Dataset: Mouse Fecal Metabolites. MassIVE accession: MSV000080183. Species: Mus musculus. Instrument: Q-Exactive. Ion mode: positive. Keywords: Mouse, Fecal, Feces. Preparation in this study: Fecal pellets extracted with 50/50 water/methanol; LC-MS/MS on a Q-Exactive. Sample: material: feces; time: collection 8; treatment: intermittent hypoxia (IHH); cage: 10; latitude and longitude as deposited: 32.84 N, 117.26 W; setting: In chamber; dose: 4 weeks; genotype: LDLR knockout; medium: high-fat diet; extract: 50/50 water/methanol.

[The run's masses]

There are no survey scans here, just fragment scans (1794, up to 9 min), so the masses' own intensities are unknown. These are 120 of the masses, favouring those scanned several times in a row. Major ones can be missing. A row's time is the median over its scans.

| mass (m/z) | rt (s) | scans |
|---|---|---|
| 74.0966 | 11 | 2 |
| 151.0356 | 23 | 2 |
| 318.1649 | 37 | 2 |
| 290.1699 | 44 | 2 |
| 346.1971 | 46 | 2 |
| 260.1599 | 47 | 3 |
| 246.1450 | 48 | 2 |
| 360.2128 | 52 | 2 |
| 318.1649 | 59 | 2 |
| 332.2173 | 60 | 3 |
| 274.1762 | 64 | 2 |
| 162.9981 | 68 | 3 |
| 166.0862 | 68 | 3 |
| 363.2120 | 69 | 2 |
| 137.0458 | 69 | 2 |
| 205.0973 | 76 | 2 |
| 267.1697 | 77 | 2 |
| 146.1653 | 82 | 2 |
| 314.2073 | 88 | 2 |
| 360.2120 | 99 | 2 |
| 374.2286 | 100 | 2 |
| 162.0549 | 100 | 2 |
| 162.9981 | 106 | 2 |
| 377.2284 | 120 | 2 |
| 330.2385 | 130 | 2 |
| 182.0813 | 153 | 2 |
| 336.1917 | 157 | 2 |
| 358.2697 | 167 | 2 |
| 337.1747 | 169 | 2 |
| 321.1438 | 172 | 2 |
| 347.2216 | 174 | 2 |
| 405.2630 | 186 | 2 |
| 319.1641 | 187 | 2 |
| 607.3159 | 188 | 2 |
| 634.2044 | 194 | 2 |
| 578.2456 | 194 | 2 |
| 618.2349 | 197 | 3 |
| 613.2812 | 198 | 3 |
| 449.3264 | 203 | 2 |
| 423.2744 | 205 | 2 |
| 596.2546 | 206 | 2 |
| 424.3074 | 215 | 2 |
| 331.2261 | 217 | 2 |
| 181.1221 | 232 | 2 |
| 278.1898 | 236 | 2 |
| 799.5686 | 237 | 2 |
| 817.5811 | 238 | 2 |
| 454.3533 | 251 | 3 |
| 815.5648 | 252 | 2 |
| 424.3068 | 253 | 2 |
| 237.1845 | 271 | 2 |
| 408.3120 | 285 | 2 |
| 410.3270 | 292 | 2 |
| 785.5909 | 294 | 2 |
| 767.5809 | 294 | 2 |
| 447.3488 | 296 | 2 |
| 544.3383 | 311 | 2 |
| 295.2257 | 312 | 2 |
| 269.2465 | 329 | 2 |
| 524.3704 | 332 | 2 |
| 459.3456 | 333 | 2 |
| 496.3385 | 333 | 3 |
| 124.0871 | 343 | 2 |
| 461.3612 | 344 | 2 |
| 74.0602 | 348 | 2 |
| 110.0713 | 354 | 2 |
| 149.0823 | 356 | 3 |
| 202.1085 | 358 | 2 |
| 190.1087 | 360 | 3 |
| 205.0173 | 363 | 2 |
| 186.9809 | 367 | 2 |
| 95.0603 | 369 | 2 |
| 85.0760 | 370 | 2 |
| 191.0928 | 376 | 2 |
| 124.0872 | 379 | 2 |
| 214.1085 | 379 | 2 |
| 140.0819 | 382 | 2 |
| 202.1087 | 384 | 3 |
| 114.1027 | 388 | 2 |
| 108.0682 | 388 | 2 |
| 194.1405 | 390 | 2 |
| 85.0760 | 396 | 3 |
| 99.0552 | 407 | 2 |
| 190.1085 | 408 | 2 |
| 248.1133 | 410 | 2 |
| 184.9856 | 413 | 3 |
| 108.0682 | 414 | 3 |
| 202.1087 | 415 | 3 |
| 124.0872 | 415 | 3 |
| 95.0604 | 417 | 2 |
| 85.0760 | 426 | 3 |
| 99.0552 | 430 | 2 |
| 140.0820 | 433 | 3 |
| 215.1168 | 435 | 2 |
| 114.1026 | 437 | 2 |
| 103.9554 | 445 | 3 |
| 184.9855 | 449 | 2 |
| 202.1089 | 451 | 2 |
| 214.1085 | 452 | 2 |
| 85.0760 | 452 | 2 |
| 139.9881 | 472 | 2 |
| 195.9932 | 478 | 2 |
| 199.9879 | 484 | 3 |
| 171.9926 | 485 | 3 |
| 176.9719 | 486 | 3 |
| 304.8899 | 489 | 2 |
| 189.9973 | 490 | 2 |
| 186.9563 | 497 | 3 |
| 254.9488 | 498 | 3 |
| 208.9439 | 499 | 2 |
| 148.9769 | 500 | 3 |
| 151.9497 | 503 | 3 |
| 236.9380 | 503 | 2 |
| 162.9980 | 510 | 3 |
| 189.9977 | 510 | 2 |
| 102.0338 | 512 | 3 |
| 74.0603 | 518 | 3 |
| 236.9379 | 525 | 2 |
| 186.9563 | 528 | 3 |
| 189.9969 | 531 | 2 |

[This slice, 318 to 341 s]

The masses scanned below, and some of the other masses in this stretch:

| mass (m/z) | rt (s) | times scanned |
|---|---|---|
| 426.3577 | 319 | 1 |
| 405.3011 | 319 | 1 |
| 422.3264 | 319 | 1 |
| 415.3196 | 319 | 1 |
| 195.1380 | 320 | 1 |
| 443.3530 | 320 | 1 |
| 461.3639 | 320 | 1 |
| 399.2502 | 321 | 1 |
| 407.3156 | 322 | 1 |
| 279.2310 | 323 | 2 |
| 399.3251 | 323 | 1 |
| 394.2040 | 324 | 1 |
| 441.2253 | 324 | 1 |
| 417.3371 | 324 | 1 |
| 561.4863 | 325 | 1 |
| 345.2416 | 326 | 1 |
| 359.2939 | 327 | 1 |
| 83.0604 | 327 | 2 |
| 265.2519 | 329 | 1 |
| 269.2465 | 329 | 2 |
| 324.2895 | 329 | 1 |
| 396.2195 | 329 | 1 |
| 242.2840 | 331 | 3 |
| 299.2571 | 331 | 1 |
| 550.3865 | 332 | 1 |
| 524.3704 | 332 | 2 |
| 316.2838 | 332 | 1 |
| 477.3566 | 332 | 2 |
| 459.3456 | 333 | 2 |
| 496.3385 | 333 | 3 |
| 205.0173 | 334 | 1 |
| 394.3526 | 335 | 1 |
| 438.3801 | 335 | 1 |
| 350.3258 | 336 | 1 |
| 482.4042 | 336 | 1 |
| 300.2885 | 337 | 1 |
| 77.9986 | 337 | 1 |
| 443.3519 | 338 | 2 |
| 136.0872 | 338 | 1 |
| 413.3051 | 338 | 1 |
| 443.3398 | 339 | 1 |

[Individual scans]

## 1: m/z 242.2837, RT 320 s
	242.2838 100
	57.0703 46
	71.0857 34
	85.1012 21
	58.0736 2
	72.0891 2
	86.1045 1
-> The ion is C16H36N+. Class: Organonitrogen compounds.
Peak formulas, by exact mass:
- 57.0703 C4H9+
- 71.0857 C5H11+
- 85.1012 C6H13+
- 242.2838 precursor

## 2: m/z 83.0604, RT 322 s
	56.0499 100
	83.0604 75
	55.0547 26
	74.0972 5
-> Likely formula C4H6N2 ([M+H]+, ion C4H7N2+).
Possible structures for C4H6N2 [M+H]+ (probability):
- Fomepizole, Cc1cn[nH]c1: 38%
- 4-methylimidazole, Cc1cnc[nH]1: 7%
- none of these: 55%
Peak formulas, by exact mass:
- 56.0499 C3H6N+ (HCN lost)
- 83.0604 precursor

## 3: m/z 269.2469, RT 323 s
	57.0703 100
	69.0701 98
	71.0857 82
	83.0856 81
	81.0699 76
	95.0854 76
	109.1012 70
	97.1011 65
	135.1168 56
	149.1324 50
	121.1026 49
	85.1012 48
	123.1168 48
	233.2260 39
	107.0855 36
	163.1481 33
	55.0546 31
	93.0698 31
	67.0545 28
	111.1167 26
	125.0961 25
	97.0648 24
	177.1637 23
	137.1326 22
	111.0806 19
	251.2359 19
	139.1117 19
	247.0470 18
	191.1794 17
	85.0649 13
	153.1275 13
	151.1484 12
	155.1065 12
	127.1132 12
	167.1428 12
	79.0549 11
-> The ion is C17H33O2+. Class: Fatty Acyls.
Possible structures for C17H34O3 [M+H-H2O]+ (probability):
- methyl 7-hydroxyhexadecanoate, CCCCCCCCCC(O)CCCCCC(=O)OC: 7%
- methyl 10-hydroxyhexadecanoate, CCCCCCC(O)CCCCCCCCC(=O)OC: 7%
- methyl 8-hydroxyhexadecanoate, CCCCCCCCC(O)CCCCCCC(=O)OC: 6%
- methyl 6-hydroxyhexadecanoate, CCCCCCCCCCC(O)CCCCC(=O)OC: 5%
- methyl 9-hydroxyhexadecanoate, CCCCCCCC(O)CCCCCCCC(=O)OC: 3%
- none of these: 72%
Peak formulas, by exact mass:
- 55.0546 C4H7+
- 57.0703 C4H9+
- 67.0545 C5H7+
- 69.0701 C5H9+
- 71.0857 C5H11+
- 79.0549 C6H7+
- 81.0699 C6H9+
- 83.0856 C6H11+
- 85.0649 C5H9O+
- 85.1012 C6H13+
- 93.0698 C7H9+
- 95.0854 C7H11+
- 97.0648 C6H9O+
- 97.1011 C7H13+
- 107.0855 C8H11+
- 109.1012 C8H13+
- 111.0806 C7H11O+
- 111.1167 C8H15+
- 123.1168 C9H15+
- 125.0961 C8H13O+
- 135.1168 C10H15+
- 137.1326 C10H17+
- 139.1117 C9H15O+
- 151.1484 C11H19+
- 153.1275 C10H17O+
- 155.1065 C9H15O2+
- 167.1428 C11H19O+
- 191.1794 C14H23+
- 233.2260 C17H29+ (2 H2O lost)
- 251.2359 C17H31O+ (H2O lost)

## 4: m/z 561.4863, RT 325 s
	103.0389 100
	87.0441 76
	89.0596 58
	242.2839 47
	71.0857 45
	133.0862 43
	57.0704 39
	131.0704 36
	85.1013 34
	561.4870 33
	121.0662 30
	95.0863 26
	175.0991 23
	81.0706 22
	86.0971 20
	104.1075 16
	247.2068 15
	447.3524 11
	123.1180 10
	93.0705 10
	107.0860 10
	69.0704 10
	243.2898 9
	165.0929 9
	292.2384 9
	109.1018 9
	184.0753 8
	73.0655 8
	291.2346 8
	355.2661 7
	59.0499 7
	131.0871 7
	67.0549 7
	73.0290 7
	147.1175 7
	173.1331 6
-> Low-mass fragments fit 173.1331 C13H17+, 147.1175 C11H15+, 123.1180 C9H15+, 109.1018 C8H13+, 107.0860 C8H11+, 104.1075 C5H14NO+, 103.0389 C4H7O3+, 95.0863 C7H11+, 93.0705 C7H9+, 89.0596 C4H9O2+, 87.0441 C4H7O2+, 86.0971 C5H12N+, 85.1013 C6H13+, 81.0706 C6H9+, 73.0290 C3H5O2+, 71.0857 C5H11+, 69.0704 C5H9+, 67.0549 C5H7+, 59.0499 C3H7O+, 57.0704 C4H9+. Formula: undetermined. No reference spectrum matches.

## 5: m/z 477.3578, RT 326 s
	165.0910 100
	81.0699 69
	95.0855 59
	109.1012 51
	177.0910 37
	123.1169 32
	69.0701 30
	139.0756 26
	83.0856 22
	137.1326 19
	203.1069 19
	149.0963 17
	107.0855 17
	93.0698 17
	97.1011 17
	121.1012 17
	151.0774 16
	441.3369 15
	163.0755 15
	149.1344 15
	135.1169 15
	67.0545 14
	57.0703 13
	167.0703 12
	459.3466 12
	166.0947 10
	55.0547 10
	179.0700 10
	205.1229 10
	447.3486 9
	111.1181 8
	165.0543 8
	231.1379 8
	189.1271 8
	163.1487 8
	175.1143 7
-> The ion is C29H49O5+.
Peak formulas, by exact mass:
- 55.0547 C4H7+
- 57.0703 C4H9+
- 67.0545 C5H7+
- 69.0701 C5H9+
- 81.0699 C6H9+
- 83.0856 C6H11+
- 93.0698 C7H9+
- 95.0855 C7H11+
- 97.1011 C7H13+
- 107.0855 C8H11+
- 109.1012 C8H13+
- 111.1181 C8H15+
- 121.1012 C9H13+
- 123.1169 C9H15+
- 135.1169 C10H15+
- 137.1326 C10H17+
- 139.0756 C8H11O2+
- 149.0963 C10H13O+
- 163.0755 C10H11O2+
- 163.1487 C12H19+
- 165.0543 C9H9O3+
- 165.0910 C10H13O2+
- 167.0703 C9H11O3+
- 177.0910 C11H13O2+
- 179.0700 C10H11O3+
- 189.1271 C13H17O+
- 203.1069 C13H15O2+
- 205.1229 C13H17O2+
- 231.1379 C15H19O2+
- 441.3369 C29H45O3+ (2 H2O lost)
- 447.3486 C28H47O4+ (CH2O lost)
- 459.3466 C29H47O4+ (H2O lost)

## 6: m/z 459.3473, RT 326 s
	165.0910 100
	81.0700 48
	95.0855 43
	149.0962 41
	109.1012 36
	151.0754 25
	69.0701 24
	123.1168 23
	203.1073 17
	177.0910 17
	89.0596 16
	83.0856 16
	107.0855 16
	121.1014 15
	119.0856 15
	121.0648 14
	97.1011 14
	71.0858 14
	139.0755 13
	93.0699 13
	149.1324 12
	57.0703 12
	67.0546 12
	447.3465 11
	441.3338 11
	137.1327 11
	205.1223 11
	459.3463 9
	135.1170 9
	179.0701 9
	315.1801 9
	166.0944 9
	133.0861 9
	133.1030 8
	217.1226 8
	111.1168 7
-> The ion is C29H47O4+. Class: Prenol lipids.
Peak formulas, by exact mass:
- 57.0703 C4H9+
- 67.0546 C5H7+
- 69.0701 C5H9+
- 71.0858 C5H11+
- 81.0700 C6H9+
- 83.0856 C6H11+
- 93.0699 C7H9+
- 95.0855 C7H11+
- 97.1011 C7H13+
- 107.0855 C8H11+
- 109.1012 C8H13+
- 111.1168 C8H15+
- 119.0856 C9H11+
- 121.0648 C8H9O+
- 121.1014 C9H13+
- 123.1168 C9H15+
- 135.1170 C10H15+
- 137.1327 C10H17+
- 139.0755 C8H11O2+
- 149.0962 C10H13O+
- 149.1324 C11H17+
- 151.0754 C9H11O2+
- 165.0910 C10H13O2+
- 177.0910 C11H13O2+
- 179.0701 C10H11O3+
- 203.1073 C13H15O2+
- 205.1223 C13H17O2+
- 217.1226 C14H17O2+
- 441.3338 C29H45O3+ (H2O lost)
- 459.3463 precursor

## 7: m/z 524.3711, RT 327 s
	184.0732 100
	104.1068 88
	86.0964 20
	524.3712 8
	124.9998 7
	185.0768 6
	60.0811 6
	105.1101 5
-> Lipid: LPC 18:0 (C26H54NO7P, [M+H]+).
Peak formulas, by exact mass:
- 60.0811 C3H10N+
- 86.0964 C5H12N+
- 104.1068 C5H14NO+
- 124.9998 C2H6O4P+
- 184.0732 C5H15NO4P+
- 524.3712 precursor

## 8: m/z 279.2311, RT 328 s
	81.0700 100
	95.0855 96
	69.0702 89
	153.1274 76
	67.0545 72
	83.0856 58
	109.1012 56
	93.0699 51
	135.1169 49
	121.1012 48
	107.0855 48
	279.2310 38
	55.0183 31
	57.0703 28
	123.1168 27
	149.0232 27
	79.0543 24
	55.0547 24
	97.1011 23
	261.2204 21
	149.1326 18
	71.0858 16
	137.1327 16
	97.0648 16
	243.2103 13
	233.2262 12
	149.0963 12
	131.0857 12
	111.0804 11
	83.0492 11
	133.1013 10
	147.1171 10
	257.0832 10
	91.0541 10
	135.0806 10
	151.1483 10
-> The ion is C18H31O2+. Class: Fatty Acyls.
Peak formulas, by exact mass:
- 55.0183 C3H3O+
- 55.0547 C4H7+
- 57.0703 C4H9+
- 67.0545 C5H7+
- 69.0702 C5H9+
- 71.0858 C5H11+
- 79.0543 C6H7+
- 81.0700 C6H9+
- 83.0492 C5H7O+
- 83.0856 C6H11+
- 91.0541 C7H7+
- 93.0699 C7H9+
- 95.0855 C7H11+
- 97.0648 C6H9O+
- 97.1011 C7H13+
- 107.0855 C8H11+
- 109.1012 C8H13+
- 111.0804 C7H11O+
- 121.1012 C9H13+
- 123.1168 C9H15+
- 131.0857 C10H11+
- 133.1013 C10H13+
- 135.0806 C9H11O+
- 135.1169 C10H15+
- 137.1327 C10H17+
- 147.1171 C11H15+
- 149.0963 C10H13O+
- 149.1326 C11H17+
- 151.1483 C11H19+
- 153.1274 C10H17O+
- 233.2262 C17H29+ (CH2O2 lost)
- 243.2103 C18H27+ (2 H2O lost)
- 261.2204 C18H29O+ (H2O lost)
- 279.2310 precursor

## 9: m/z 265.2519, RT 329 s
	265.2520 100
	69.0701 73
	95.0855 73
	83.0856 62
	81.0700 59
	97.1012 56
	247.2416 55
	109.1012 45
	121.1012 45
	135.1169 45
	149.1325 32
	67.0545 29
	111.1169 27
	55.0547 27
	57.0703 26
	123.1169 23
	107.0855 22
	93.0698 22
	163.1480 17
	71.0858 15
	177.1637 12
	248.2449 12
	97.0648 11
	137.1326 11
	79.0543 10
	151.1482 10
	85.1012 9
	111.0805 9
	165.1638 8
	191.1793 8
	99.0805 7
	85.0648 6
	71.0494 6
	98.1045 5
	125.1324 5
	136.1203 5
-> The ion is C18H33O+. Class: Fatty Acyls.
Peak formulas, by exact mass:
- 55.0547 C4H7+
- 57.0703 C4H9+
- 67.0545 C5H7+
- 69.0701 C5H9+
- 71.0494 C4H7O+
- 71.0858 C5H11+
- 79.0543 C6H7+
- 81.0700 C6H9+
- 83.0856 C6H11+
- 85.0648 C5H9O+
- 85.1012 C6H13+
- 93.0698 C7H9+
- 95.0855 C7H11+
- 97.0648 C6H9O+
- 97.1012 C7H13+
- 99.0805 C6H11O+
- 107.0855 C8H11+
- 109.1012 C8H13+
- 111.0805 C7H11O+
- 111.1169 C8H15+
- 121.1012 C9H13+
- 123.1169 C9H15+
- 125.1324 C9H17+
- 135.1169 C10H15+
- 137.1326 C10H17+
- 149.1325 C11H17+
- 151.1482 C11H19+
- 163.1480 C12H19+
- 165.1638 C12H21+
- 177.1637 C13H21+ (C5H12O lost)
- 191.1793 C14H23+ (C4H10O lost)
- 247.2416 C18H31+ (H2O lost)
- 265.2520 precursor

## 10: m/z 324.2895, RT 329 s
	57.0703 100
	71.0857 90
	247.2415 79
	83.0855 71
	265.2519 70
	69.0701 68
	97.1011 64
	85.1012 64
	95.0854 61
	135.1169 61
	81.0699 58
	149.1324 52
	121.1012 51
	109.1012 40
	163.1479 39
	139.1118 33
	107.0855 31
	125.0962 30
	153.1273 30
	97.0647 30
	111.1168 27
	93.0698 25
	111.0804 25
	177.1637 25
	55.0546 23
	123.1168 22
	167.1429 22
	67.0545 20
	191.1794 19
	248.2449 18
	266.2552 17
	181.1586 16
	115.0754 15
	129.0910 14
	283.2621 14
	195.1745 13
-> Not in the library, but it fragments like FA 18:1 amide offset by +42.0106 = +C2H2O. (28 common, 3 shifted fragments) Ion C20H38NO2+, neutral C20H37NO2. Likely change: an acetyl group added. Treat the relationship as a lead only.
Peak formulas, by exact mass:
- 55.0546 C4H7+
- 57.0703 C4H9+
- 67.0545 C5H7+
- 69.0701 C5H9+
- 71.0857 C5H11+
- 81.0699 C6H9+
- 83.0855 C6H11+
- 85.1012 C6H13+
- 93.0698 C7H9+
- 95.0854 C7H11+
- 97.0647 C6H9O+
- 97.1011 C7H13+
- 107.0855 C8H11+
- 109.1012 C8H13+
- 111.0804 C7H11O+
- 111.1168 C8H15+
- 121.1012 C9H13+
- 123.1168 C9H15+
- 125.0962 C8H13O+
- 135.1169 C10H15+
- 139.1118 C9H15O+
- 149.1324 C11H17+
- 153.1273 C10H17O+
- 163.1479 C12H19+
- 167.1429 C11H19O+
- 177.1637 C13H21+
- 191.1794 C14H23+
- 195.1745 C13H23O+
- 247.2415 C18H31+ (C2H7NO2 lost)
- 265.2519 C18H33O+ (C2H5NO lost)

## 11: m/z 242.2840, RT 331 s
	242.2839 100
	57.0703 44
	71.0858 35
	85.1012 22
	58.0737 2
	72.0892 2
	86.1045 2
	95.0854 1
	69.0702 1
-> The ion is C16H36N+. Class: Organonitrogen compounds.
Peak formulas, by exact mass:
- 57.0703 C4H9+
- 71.0858 C5H11+
- 85.1012 C6H13+
- 242.2839 precursor

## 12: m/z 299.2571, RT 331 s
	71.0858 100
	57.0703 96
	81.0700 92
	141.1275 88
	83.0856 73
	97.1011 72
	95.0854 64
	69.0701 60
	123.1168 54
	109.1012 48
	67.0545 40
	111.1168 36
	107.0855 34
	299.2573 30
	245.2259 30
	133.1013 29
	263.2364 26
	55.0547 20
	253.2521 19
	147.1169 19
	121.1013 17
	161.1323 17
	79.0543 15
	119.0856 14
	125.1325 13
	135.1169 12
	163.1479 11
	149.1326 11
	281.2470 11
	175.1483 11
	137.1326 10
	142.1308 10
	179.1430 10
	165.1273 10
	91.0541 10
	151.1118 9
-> The ion is C18H35O3+.
Peak formulas, by exact mass:
- 55.0547 C4H7+
- 57.0703 C4H9+
- 67.0545 C5H7+
- 69.0701 C5H9+
- 71.0858 C5H11+
- 79.0543 C6H7+
- 81.0700 C6H9+
- 83.0856 C6H11+
- 91.0541 C7H7+
- 95.0854 C7H11+
- 97.1011 C7H13+
- 107.0855 C8H11+
- 109.1012 C8H13+
- 111.1168 C8H15+
- 119.0856 C9H11+
- 121.1013 C9H13+
- 123.1168 C9H15+
- 125.1325 C9H17+
- 133.1013 C10H13+
- 135.1169 C10H15+
- 137.1326 C10H17+
- 141.1275 C9H17O+
- 147.1169 C11H15+
- 149.1326 C11H17+
- 151.1118 C10H15O+
- 161.1323 C12H17+
- 163.1479 C12H19+
- 245.2259 C18H29+ (3 H2O lost)
- 253.2521 C17H33O+ (CH2O2 lost)
- 263.2364 C18H31O+ (2 H2O lost)
- 281.2470 C18H33O2+ (H2O lost)
- 299.2573 precursor

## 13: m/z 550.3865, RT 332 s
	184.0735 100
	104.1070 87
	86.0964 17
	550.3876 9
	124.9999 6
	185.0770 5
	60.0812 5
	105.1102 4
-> Lipid: LPC 20:1 (C28H56NO7P, [M+H]+).
Peak formulas, by exact mass:
- 60.0812 C3H10N+
- 86.0964 C5H12N+
- 104.1070 C5H14NO+
- 124.9999 C2H6O4P+
- 184.0735 C5H15NO4P+
- 550.3876 precursor

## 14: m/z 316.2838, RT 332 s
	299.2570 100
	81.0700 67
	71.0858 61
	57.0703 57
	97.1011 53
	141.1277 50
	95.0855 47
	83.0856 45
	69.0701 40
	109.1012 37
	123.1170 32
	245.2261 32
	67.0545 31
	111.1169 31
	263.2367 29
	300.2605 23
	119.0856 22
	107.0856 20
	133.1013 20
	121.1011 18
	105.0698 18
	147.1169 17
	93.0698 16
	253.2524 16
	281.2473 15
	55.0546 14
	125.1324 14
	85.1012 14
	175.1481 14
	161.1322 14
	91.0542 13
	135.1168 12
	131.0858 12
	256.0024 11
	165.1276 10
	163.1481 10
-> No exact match. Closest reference: Neodihydroprotolichesterinic acid, CC1C(=O)OC(CCCCCCCCCC(C)(C)C)C1C(=O)O ([M+NH4]+ 344.2795), shifted by -27.9949 (-CO). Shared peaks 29, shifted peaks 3. Ion C18H38NO3+, neutral C18H34O3. The formula is firmer than the structure.
Peak formulas, by exact mass:
- 55.0546 C4H7+
- 57.0703 C4H9+
- 67.0545 C5H7+
- 69.0701 C5H9+
- 71.0858 C5H11+
- 81.0700 C6H9+
- 83.0856 C6H11+
- 85.1012 C6H13+
- 93.0698 C7H9+
- 95.0855 C7H11+
- 97.1011 C7H13+
- 105.0698 C8H9+
- 107.0856 C8H11+
- 109.1012 C8H13+
- 111.1169 C8H15+
- 119.0856 C9H11+
- 121.1011 C9H13+
- 123.1170 C9H15+
- 133.1013 C10H13+
- 135.1168 C10H15+
- 147.1169 C11H15+
- 161.1322 C12H17+
- 163.1481 C12H19+
- 245.2261 C18H29+
- 253.2524 C17H33O+ (CH5NO2 lost)
- 263.2367 C18H31O+ (2 H2O + NH3 lost)
- 281.2473 C18H33O2+ (H2O + NH3 lost)
- 299.2570 C18H35O3+ (NH3 lost)

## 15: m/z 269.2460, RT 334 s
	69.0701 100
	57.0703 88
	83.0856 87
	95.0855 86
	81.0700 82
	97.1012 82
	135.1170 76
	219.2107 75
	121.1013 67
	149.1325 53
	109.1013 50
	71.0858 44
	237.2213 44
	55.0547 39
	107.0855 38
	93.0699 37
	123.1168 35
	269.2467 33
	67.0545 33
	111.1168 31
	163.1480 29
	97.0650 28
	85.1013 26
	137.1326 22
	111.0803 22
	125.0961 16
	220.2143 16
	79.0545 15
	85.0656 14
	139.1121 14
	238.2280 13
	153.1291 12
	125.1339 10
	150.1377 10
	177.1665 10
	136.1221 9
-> The ion is C17H33O2+. Class: Fatty Acyls.
Possible structures for C17H34O3 [M+H-H2O]+ (probability):
- methyl 7-hydroxyhexadecanoate, CCCCCCCCCC(O)CCCCCC(=O)OC: 7%
- methyl 10-hydroxyhexadecanoate, CCCCCCC(O)CCCCCCCCC(=O)OC: 7%
- methyl 8-hydroxyhexadecanoate, CCCCCCCCC(O)CCCCCCC(=O)OC: 6%
- methyl 6-hydroxyhexadecanoate, CCCCCCCCCCC(O)CCCCC(=O)OC: 5%
- methyl 9-hydroxyhexadecanoate, CCCCCCCC(O)CCCCCCCC(=O)OC: 3%
- none of these: 72%
Peak formulas, by exact mass:
- 55.0547 C4H7+
- 57.0703 C4H9+
- 67.0545 C5H7+
- 69.0701 C5H9+
- 71.0858 C5H11+
- 79.0545 C6H7+
- 81.0700 C6H9+
- 83.0856 C6H11+
- 85.0656 C5H9O+
- 85.1013 C6H13+
- 93.0699 C7H9+
- 95.0855 C7H11+
- 97.0650 C6H9O+
- 97.1012 C7H13+
- 107.0855 C8H11+
- 109.1013 C8H13+
- 111.0803 C7H11O+
- 111.1168 C8H15+
- 121.1013 C9H13+
- 123.1168 C9H15+
- 125.0961 C8H13O+
- 135.1170 C10H15+
- 137.1326 C10H17+
- 139.1121 C9H15O+
- 219.2107 C16H27+
- 237.2213 C16H29O+ (CH4O lost)
- 269.2467 precursor

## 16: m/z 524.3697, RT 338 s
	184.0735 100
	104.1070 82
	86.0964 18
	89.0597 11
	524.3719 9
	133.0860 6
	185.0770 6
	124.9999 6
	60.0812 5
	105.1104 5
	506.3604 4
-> LPC 18:0, C26H54NO7P, [M+H]+; lysophosphatidylcholine by its class-specific fragments.
Peak formulas, by exact mass:
- 60.0812 C3H10N+
- 86.0964 C5H12N+
- 104.1070 C5H14NO+
- 124.9999 C2H6O4P+
- 184.0735 C5H15NO4P+
- 524.3719 precursor

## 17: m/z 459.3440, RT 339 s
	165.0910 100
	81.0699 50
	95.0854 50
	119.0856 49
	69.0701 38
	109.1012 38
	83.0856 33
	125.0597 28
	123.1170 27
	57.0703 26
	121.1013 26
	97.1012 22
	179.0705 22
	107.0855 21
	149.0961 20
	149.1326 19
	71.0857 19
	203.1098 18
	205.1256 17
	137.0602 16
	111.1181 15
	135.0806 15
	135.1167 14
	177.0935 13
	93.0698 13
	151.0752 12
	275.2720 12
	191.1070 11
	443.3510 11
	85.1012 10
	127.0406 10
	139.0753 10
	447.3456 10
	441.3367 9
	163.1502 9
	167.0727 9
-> The ion is C29H47O4+. Class: Prenol lipids.
Possible structures (probability):
- Cc1c(C)c2c(c(C=O)c1O)CCC(C)(C(=O)CCC(C)CCCC(C)CCCC(C)C)O2 as [M+H]+: 7%
- CC1=C(C)C(=O)C(CCC(C)(O)CCCC(C)CCCC(C)CCCC(C)C(=O)O)=C(C)C1=O as [M+H-H2O]+: 4%
- none of these: 89%
Peak formulas, by exact mass:
- 57.0703 C4H9+
- 69.0701 C5H9+
- 71.0857 C5H11+
- 81.0699 C6H9+
- 83.0856 C6H11+
- 85.1012 C6H13+
- 93.0698 C7H9+
- 95.0854 C7H11+
- 97.1012 C7H13+
- 107.0855 C8H11+
- 109.1012 C8H13+
- 111.1181 C8H15+
- 119.0856 C9H11+
- 121.1013 C9H13+
- 123.1170 C9H15+
- 125.0597 C7H9O2+
- 135.0806 C9H11O+
- 135.1167 C10H15+
- 137.0602 C8H9O2+
- 139.0753 C8H11O2+
- 149.0961 C10H13O+
- 149.1326 C11H17+
- 151.0752 C9H11O2+
- 165.0910 C10H13O2+
- 179.0705 C10H11O3+
- 191.1070 C12H15O2+
- 275.2720 C20H35+
- 441.3367 C29H45O3+ (H2O lost)

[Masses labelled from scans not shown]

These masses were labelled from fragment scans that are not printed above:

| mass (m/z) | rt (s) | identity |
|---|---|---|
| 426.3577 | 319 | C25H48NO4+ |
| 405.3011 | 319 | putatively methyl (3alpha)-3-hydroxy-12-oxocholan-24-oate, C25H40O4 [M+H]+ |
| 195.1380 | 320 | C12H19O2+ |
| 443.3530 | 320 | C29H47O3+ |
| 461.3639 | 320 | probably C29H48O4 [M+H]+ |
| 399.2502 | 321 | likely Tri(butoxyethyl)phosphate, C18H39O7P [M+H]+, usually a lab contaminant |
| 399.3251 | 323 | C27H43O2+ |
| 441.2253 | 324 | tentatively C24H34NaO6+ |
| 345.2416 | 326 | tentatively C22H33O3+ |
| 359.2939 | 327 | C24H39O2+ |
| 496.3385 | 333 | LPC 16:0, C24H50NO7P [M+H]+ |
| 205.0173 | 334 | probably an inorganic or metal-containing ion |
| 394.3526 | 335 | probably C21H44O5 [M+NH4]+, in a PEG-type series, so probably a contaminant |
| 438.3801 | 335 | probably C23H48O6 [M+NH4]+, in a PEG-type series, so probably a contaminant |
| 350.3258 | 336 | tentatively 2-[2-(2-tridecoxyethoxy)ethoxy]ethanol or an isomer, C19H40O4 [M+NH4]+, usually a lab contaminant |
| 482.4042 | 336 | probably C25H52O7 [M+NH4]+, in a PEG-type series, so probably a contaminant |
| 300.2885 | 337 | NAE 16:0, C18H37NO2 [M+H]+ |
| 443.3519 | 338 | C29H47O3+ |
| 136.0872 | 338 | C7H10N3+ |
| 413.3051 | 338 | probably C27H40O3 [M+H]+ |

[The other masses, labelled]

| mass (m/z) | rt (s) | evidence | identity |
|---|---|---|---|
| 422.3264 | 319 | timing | probably [M+NH4]+ of the molecule that gives 405.3011 (C25H40O4) |
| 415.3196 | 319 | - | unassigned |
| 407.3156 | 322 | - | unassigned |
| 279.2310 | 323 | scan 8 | C18H31O2+ |
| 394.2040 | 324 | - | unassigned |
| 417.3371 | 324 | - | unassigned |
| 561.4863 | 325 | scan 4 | unassigned |
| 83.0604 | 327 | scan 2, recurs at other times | probably C4H6N2 [M+H]+ (perhaps background, or a peak's tail) |
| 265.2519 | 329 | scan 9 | C18H33O+ |
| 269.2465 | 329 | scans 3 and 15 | C17H33O2+ |
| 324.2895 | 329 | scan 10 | C20H38NO2+ |
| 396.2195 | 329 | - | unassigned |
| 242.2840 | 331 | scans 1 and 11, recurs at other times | C16H36N+ (perhaps background, or a peak's tail) |
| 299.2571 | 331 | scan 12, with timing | probably [M+H]+ of the molecule that gives 316.2838 (C18H34O3) |
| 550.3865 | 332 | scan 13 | LPC 20:1, C28H56NO7P [M+H]+ |
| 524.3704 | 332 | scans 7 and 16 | LPC 18:0, C26H54NO7P [M+H]+ |
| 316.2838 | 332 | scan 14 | probably C18H34O3 [M+NH4]+ |
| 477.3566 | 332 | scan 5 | C29H49O5+ |
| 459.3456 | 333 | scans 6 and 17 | C29H47O4+ |
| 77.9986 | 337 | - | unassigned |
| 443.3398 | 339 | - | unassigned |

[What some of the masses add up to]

- At 319 s, 2 masses probably come from one molecule, putatively methyl (3alpha)-3-hydroxy-12-oxocholan-24-oate (C25H40O4): 405.3011 [M+H]+ and 422.3264 [M+NH4]+.
- At 332 s, 2 masses probably come from one molecule, C18H34O3: 316.2838 [M+NH4]+ and 299.2571 [M+H]+.